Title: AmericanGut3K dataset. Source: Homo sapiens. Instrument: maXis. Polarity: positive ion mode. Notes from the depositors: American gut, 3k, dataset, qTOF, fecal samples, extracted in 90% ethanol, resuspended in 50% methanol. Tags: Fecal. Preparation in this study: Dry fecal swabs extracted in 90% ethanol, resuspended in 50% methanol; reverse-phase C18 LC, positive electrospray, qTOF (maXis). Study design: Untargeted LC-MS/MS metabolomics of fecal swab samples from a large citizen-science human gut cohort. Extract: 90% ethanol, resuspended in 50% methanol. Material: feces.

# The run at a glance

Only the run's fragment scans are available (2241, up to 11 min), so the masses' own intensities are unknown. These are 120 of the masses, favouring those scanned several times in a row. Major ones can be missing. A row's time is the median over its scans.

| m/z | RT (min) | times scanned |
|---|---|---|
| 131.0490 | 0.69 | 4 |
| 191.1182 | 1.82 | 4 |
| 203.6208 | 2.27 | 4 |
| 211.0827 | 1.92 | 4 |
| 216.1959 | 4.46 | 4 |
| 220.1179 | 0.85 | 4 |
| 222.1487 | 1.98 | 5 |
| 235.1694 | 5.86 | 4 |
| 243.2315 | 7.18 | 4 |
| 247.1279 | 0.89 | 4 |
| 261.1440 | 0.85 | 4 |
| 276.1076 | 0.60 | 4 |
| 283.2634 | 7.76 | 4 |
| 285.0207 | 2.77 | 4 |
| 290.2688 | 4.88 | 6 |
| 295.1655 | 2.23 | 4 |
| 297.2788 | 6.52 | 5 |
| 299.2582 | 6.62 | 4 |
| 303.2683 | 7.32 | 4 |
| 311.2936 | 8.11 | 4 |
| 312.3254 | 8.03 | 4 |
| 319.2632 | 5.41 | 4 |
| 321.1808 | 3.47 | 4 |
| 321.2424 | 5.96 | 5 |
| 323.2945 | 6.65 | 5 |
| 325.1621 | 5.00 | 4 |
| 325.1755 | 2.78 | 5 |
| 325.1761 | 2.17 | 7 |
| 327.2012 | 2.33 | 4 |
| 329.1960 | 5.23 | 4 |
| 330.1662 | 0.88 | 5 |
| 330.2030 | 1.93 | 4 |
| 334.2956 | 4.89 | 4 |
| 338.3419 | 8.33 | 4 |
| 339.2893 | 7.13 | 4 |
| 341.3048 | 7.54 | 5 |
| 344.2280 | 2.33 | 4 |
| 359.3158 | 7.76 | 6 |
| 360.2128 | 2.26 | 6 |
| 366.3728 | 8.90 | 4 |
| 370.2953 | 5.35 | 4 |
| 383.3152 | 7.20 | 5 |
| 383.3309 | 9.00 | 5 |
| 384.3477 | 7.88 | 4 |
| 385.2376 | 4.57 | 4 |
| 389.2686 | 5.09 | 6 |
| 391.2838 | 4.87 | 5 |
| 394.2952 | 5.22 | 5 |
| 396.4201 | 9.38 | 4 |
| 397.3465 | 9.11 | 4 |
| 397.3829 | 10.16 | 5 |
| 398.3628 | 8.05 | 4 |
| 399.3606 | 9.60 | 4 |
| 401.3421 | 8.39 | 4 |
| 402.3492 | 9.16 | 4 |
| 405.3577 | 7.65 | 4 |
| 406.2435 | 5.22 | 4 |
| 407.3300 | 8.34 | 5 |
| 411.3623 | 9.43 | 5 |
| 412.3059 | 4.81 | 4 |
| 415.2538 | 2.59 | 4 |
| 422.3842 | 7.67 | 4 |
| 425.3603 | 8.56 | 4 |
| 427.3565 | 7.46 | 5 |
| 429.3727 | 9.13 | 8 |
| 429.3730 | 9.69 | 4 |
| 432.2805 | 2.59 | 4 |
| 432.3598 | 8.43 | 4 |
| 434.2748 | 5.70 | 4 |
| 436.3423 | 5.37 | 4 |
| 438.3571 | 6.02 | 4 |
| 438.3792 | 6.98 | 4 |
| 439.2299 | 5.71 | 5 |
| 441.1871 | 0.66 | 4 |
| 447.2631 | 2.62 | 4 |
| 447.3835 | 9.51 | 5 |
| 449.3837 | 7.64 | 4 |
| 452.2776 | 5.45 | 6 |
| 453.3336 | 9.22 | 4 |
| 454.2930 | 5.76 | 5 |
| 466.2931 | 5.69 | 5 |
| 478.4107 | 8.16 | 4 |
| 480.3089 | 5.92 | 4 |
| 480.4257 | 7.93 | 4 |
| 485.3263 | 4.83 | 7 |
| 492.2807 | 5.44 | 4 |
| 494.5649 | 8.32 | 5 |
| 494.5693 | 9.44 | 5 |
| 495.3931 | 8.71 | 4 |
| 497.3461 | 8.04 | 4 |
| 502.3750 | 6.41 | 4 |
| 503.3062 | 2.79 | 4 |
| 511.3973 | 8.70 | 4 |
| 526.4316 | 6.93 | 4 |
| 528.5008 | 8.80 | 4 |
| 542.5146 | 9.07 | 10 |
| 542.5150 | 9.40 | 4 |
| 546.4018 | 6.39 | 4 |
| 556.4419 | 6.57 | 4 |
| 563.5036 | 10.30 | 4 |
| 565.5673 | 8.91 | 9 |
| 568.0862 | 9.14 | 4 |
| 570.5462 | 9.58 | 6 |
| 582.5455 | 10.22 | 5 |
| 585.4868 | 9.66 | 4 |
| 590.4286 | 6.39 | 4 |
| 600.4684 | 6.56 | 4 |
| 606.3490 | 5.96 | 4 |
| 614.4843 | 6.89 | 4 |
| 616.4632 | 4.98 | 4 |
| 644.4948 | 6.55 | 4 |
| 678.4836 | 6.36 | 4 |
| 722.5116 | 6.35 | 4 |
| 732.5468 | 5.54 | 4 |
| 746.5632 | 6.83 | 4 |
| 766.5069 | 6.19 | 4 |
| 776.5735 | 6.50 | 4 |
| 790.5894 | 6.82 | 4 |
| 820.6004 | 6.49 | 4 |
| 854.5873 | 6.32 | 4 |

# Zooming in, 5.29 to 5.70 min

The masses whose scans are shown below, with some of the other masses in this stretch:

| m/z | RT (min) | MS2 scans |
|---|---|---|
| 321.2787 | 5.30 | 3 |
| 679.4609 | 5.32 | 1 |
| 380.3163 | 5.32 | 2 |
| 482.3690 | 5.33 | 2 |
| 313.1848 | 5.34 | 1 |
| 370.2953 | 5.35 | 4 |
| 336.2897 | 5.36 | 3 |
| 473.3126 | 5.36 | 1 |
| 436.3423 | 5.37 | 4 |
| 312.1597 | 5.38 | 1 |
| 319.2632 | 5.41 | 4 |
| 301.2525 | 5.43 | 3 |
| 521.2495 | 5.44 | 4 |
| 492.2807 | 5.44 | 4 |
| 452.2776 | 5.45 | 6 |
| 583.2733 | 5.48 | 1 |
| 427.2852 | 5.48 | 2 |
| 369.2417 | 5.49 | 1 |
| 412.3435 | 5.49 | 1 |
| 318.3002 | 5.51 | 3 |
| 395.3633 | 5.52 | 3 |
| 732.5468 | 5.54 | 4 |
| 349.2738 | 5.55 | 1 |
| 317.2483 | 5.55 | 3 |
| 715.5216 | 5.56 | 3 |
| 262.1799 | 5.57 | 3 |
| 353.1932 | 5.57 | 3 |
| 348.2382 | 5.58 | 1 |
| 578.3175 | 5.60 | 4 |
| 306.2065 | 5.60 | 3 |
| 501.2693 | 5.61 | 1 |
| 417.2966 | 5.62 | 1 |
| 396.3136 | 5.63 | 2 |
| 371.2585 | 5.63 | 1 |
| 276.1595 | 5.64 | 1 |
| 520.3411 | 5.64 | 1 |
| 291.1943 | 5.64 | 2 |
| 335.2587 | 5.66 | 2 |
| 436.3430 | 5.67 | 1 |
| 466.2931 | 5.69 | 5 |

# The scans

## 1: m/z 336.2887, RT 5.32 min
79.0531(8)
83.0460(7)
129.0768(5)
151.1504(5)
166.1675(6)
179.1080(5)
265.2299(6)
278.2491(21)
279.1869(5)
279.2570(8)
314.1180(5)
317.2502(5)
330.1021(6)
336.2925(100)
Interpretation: Not annotated.

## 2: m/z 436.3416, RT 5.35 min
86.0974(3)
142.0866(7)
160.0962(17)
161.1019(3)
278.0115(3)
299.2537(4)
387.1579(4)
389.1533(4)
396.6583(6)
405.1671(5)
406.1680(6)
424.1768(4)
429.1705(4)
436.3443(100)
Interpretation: Small ions: 160.0962 C7H14NO3+.

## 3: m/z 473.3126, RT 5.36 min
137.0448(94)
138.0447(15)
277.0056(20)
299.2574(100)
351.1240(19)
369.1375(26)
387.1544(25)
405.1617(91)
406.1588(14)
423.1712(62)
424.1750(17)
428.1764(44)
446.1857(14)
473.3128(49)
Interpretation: Tentative composition C26H41N4O4+. Much of the strong signal is not assigned to this ion.

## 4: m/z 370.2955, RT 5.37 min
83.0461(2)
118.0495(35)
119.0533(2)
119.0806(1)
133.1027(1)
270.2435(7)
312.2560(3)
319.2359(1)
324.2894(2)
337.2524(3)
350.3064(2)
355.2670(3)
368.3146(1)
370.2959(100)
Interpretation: The ion is C21H40NO4+.
Assigned peaks: 118.0495 C4H8NO3+; 324.2894 C20H38NO2+ (CH2O2 lost); 370.2959 C21H40NO4+ (precursor)

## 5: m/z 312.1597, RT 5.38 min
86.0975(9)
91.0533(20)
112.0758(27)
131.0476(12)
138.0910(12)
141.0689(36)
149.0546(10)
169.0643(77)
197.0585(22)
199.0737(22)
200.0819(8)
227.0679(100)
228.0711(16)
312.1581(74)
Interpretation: The ion is C19H22NO3+. Likely class: Benzodioxoles. This scan alone may not settle the call.
Assigned peaks: 91.0533 C7H7+; 112.0758 C6H10NO+; 138.0910 C8H12NO+; 141.0689 C11H9+; 169.0643 C12H9O+; 197.0585 C13H9O2+; 312.1581 C19H22NO3+ (precursor)

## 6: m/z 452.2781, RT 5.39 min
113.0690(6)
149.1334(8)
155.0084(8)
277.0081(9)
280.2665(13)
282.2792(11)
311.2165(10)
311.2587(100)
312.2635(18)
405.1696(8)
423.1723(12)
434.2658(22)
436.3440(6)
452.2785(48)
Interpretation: LPE 16:1, C21H42NO7P, [M+H]+; lysophosphatidylethanolamine by its class-specific fragments. Double-bond position and branching are not determined.
Assigned peaks: 282.2792 C18H36NO+; 434.2658 C21H41NO6P+ (H2O lost); 452.2785 C21H43NO7P+ (precursor)

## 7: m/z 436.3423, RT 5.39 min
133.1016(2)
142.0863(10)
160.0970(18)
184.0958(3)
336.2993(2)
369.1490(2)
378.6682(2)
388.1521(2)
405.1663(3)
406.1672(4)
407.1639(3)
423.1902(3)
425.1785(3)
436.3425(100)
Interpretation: The ion is C26H46NO4+.
Assigned peaks: 133.1016 C10H13+; 142.0863 C7H12NO2+; 160.0970 C7H14NO3+; 184.0958 C9H14NO3+; 436.3425 C26H46NO4+ (precursor)

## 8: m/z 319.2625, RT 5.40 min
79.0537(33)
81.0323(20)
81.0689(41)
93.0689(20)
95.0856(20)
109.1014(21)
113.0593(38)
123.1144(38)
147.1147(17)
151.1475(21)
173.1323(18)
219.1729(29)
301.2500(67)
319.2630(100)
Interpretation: The ion is C21H35O2+.

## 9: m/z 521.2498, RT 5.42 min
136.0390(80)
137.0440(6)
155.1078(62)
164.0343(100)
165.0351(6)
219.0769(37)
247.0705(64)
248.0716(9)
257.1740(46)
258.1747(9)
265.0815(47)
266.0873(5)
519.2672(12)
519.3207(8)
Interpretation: C26H37N2O9+; most likely C26H36N2O9 as [M+H]+. No structure assigned. Likely class: Benzene and substituted derivatives.
Assigned peaks: 136.0390 C7H6NO2+; 164.0343 C8H6NO3+; 247.0705 C12H11N2O4+; 257.1740 C14H25O4+; 265.0815 C12H13N2O5+

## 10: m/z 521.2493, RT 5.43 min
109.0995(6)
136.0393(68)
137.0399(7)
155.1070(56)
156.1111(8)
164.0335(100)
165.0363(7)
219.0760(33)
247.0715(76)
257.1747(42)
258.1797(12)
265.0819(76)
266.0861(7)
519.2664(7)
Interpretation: C26H37N2O9+; most likely C26H36N2O9 as [M+H]+. No structure assigned. Likely class: Benzene and substituted derivatives.
Assigned peaks: 136.0393 C7H6NO2+; 155.1070 C9H15O2+; 164.0335 C8H6NO3+; 219.0760 C11H11N2O3+; 247.0715 C12H11N2O4+; 257.1747 C14H25O4+; 265.0819 C12H13N2O5+

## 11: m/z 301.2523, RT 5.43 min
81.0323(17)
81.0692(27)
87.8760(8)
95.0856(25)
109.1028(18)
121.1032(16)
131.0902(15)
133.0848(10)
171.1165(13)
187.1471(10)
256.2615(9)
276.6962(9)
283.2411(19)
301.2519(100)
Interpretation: The ion is C21H33O+.

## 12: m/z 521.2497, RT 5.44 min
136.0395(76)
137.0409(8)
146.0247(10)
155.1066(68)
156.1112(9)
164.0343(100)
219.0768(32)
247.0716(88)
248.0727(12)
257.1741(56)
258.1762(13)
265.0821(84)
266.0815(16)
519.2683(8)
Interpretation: C26H37N2O9+; most likely C26H36N2O9 as [M+H]+. No structure assigned. Likely class: Benzene and substituted derivatives.
Assigned peaks: 136.0395 C7H6NO2+; 155.1066 C9H15O2+; 164.0343 C8H6NO3+; 219.0768 C11H11N2O3+; 247.0716 C12H11N2O4+; 257.1741 C14H25O4+; 265.0821 C12H13N2O5+; 266.0815 C16H12NO3+

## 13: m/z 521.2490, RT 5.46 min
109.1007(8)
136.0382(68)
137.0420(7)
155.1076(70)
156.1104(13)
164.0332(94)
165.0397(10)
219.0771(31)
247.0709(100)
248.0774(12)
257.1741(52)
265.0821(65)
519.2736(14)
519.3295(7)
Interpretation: C26H37N2O9+; most likely C26H36N2O9 as [M+H]+. No structure assigned. Likely class: Benzene and substituted derivatives.
Assigned peaks: 109.1007 C8H13+; 136.0382 C7H6NO2+; 164.0332 C8H6NO3+; 165.0397 C5H9O6+; 247.0709 C12H11N2O4+; 257.1741 C14H25O4+; 265.0821 C12H13N2O5+

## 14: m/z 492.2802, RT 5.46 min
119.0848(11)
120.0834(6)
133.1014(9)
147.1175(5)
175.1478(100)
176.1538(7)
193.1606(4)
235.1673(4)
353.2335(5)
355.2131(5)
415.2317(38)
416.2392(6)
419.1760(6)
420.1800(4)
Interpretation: C23H42NO10+; most likely C23H38O10 as [M+NH4]+. No structure assigned. Likely class: Carboxylic acids and derivatives.
Structure candidates for C23H38O10 [M+NH4]+, most likely first: (4,6,7,9-tetraacetyloxy-5-propyldecan-2-yl) acetate, CCCC(C(CC(C)OC(C)=O)OC(C)=O)C(OC(C)=O)C(CC(C)OC(C)=O)OC(C)=O: 9%; CCCC(CC(CC(CC(CC(C)OC(C)=O)OC(C)=O)OC(C)=O)OC(C)=O)OC(C)=O (in silico): 5%; other: 86%
Assigned peaks: 119.0848 C9H11+; 133.1014 C10H13+; 175.1478 C13H19+; 415.2317 C21H35O8+ (C2H7NO2 lost)

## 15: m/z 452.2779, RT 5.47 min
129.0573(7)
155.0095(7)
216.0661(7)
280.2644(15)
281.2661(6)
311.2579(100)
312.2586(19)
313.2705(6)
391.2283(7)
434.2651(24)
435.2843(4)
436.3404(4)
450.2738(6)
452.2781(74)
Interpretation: Fragments are those of a lysophosphatidylethanolamine. Mass fits LPE 16:1, C21H42NO7P, as [M+H]+.
Assigned peaks: 155.0095 C3H8O5P+; 311.2579 C19H35O3+; 434.2651 C21H41NO6P+ (H2O lost); 452.2781 C21H43NO7P+ (precursor)

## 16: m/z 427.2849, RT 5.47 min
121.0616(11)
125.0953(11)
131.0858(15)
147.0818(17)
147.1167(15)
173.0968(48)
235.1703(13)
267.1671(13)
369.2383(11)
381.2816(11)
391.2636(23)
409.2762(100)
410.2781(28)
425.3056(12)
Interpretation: Tentative composition C27H39O4+. This scan alone may not settle the call.

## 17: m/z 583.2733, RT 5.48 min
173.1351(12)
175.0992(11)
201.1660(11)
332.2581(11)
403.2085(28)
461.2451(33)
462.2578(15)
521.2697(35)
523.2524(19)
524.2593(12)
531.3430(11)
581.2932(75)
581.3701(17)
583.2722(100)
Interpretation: Tentative composition C27H44NaO12+. This scan alone may not settle the call.

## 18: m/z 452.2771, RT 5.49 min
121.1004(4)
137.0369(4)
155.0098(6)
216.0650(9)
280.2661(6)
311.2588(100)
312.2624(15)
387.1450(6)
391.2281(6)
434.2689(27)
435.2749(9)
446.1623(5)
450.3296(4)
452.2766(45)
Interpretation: Level 3: LPE 16:1 | C21H42NO7P | [M+H]+.
Assigned peaks: 121.1004 C9H13+; 155.0098 C3H8O5P+; 452.2766 C21H43NO7P+ (precursor)

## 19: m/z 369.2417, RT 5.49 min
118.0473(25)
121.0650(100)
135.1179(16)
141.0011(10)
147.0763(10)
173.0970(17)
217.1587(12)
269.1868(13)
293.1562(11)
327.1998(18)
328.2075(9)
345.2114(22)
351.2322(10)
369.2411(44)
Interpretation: Tentative composition C24H33O3+. This scan alone may not settle the call.

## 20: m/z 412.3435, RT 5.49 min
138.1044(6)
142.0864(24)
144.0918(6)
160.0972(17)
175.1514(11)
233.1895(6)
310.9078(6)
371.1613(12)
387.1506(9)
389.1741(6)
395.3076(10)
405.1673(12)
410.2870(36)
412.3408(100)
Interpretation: Small ions: 142.0864 C7H12NO2+.

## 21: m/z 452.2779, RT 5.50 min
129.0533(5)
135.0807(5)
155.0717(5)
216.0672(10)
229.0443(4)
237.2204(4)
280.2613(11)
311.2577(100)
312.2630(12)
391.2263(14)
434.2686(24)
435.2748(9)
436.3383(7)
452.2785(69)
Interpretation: Level 3: LPE 16:1 | C21H42NO7P | [M+H]+. Double-bond position and branching are not determined.
Assigned peaks: 129.0533 C6H9O3+; 135.0807 C9H11O+; 237.2204 C16H29O+; 311.2577 C19H35O3+; 452.2785 C21H43NO7P+ (precursor)

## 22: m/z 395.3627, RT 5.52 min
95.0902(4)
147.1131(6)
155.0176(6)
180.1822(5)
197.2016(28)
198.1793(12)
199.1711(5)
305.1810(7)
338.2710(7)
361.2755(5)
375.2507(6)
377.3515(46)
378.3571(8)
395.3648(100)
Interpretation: Losses from the precursor: H2O to 377.3515.

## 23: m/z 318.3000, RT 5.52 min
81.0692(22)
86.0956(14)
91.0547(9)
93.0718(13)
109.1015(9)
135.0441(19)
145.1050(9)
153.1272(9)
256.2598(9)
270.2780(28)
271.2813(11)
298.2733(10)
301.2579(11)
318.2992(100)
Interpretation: Tentative composition C18H40NO3+.

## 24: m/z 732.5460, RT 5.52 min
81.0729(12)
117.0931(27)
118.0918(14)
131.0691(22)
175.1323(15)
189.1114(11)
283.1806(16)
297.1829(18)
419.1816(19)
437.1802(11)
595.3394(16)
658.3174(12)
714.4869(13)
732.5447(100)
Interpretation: Tentative composition C36H78NO13+. This scan alone may not settle the call.

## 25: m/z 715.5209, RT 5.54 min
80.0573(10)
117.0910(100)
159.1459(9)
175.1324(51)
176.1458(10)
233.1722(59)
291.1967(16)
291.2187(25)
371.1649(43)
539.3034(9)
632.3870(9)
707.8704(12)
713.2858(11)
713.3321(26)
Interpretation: [M+H]+ of C36H74O13, probably PPG (12), CC(O)COC(C)COC(C)COC(C)COC(C)COC(C)COC(C)COC(C)COC(C)COC(C)COC(C)COC(C)CO.

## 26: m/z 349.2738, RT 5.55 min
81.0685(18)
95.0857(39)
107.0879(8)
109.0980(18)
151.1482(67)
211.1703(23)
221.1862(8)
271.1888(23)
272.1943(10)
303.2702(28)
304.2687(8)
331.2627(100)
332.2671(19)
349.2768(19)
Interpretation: The ion is C22H37O3+.
Structure candidates for C22H36O3 [M+H]+, most likely first: COCC1CC2(C)C(CCC3C2CCC2(C)C3CCC2(C)O)CC1=O: 10%; 2-[(Z)-1-hydroxyhexadec-10-enylidene]cyclohexane-1,3-dione, CCCCCC=CCCCCCCCCC(O)=C1C(=O)CCCC1=O: 3%; other: 87%
Assigned peaks: 95.0857 C7H11+; 151.1482 C11H19+; 331.2627 C22H35O2+ (H2O lost); 349.2768 C22H37O3+ (precursor)

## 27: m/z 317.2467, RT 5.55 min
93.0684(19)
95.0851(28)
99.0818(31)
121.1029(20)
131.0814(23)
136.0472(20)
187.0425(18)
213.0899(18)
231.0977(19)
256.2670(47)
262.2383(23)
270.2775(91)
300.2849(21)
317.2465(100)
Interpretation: Tentative composition C21H33O2+. This scan alone may not settle the call. Much of the strong signal is not assigned to this ion.

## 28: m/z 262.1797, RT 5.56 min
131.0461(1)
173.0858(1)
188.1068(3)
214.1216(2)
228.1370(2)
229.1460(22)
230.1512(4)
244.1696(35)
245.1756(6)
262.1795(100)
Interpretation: C16H24NO2+; most likely C16H23NO2 as [M+H]+. No structure assigned.
Assigned peaks: 188.1068 C12H14NO+ (C4H10O lost); 214.1216 C14H16NO+; 228.1370 C15H18NO+; 229.1460 C15H19NO+•; 244.1696 C16H22NO+ (H2O lost); 262.1795 C16H24NO2+ (precursor)

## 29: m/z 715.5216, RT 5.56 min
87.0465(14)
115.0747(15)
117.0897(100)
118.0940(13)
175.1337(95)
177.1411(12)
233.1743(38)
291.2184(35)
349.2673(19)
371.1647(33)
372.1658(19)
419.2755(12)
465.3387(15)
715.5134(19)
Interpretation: The ion is C36H75O13+. This scan alone may not settle the call.

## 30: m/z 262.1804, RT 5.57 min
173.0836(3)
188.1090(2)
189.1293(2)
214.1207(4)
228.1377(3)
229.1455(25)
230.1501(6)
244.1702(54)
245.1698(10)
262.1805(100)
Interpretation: Tentative composition C16H24NO2+. This scan alone may not settle the call.

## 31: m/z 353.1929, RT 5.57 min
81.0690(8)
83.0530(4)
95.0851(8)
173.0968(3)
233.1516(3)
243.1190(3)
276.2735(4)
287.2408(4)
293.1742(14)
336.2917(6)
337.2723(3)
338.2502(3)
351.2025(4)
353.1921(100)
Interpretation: The ion is C17H30NaO6+. This scan alone may not settle the call.

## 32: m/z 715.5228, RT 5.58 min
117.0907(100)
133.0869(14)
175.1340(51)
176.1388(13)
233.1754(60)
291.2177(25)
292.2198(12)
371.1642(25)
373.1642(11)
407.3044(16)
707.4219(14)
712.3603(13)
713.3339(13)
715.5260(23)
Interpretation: The ion is C36H75O13+. This scan alone may not settle the call.

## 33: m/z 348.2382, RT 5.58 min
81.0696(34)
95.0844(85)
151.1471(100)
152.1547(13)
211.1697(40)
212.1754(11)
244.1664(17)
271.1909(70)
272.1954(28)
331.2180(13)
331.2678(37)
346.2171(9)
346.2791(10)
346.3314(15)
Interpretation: Tentative composition C17H34NO6+.
Assigned peaks: 81.0696 C6H9+; 95.0844 C7H11+; 151.1471 C11H19+

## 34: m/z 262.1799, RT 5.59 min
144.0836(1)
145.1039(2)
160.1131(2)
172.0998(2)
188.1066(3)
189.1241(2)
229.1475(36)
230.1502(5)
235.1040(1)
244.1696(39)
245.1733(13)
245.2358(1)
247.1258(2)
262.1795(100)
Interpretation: Tentative composition C16H24NO2+. This scan alone may not settle the call.

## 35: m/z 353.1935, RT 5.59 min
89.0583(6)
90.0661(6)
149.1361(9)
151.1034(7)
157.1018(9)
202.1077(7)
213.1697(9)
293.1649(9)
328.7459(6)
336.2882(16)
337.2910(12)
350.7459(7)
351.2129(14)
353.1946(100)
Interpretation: Tentative composition C17H30NaO6+. This scan alone may not settle the call.

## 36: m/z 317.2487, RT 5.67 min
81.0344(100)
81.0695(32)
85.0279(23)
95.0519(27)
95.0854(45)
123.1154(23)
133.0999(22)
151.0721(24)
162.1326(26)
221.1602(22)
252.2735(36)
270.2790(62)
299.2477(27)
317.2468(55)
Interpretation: Tentative composition C21H33O2+. This scan alone may not settle the call. Much of the strong signal is not assigned to this ion.

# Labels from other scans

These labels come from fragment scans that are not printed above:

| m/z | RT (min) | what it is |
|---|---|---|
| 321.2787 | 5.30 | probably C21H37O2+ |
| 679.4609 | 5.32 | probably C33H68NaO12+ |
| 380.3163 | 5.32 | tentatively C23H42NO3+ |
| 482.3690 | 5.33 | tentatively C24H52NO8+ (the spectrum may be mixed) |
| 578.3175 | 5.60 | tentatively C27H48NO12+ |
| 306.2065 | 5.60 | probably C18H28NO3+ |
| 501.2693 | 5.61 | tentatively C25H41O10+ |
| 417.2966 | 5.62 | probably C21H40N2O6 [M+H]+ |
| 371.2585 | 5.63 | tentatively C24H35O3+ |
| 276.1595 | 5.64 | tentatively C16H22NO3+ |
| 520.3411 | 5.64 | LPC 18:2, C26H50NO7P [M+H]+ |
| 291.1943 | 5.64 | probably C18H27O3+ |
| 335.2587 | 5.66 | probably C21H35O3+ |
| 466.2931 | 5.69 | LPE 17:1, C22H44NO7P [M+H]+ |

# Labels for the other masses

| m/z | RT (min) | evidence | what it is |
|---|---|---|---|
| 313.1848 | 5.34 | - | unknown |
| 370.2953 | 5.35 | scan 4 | C21H40NO4+ |
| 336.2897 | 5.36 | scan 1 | unknown |
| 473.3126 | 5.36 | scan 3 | tentatively C26H41N4O4+ (the spectrum may be mixed) |
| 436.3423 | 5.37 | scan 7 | C26H46NO4+ |
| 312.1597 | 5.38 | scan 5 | probably C19H22NO3+ |
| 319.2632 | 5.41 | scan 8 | probably C21H35O2+ |
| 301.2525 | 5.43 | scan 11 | probably C21H33O+ |
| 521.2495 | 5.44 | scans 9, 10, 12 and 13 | probably C26H36N2O9 [M+H]+ |
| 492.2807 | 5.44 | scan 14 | probably C23H38O10 [M+NH4]+ |
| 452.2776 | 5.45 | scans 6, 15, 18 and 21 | LPE 16:1, C21H42NO7P [M+H]+ |
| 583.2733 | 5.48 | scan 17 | tentatively C27H44NaO12+ |
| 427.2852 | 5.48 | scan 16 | tentatively C27H39O4+ |
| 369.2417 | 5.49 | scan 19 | tentatively C24H33O3+ |
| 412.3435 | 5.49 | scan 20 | unknown |
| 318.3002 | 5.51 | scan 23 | tentatively C18H40NO3+ |
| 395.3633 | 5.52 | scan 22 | unknown |
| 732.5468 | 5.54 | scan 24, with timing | probably [M+NH4]+ of the molecule that gives 715.5216 (likely PPG (12)), usually a lab contaminant |
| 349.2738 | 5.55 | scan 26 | C22H37O3+ |
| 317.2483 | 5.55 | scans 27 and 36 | tentatively C21H33O2+ (the spectrum may be mixed) |
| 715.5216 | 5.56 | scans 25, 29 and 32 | likely PPG (12), C36H74O13 [M+H]+, usually a lab contaminant |
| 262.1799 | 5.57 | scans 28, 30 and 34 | probably C16H23NO2 [M+H]+ |
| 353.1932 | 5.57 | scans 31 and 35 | probably C17H30NaO6+ |
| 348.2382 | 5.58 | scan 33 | tentatively C17H34NO6+ |
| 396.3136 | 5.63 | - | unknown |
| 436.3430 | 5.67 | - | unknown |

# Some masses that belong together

- At 5.56 min, 2 masses probably come from one molecule, likely PPG (12) (C36H74O13), usually a lab contaminant: 715.5216 [M+H]+ and 732.5468 [M+NH4]+.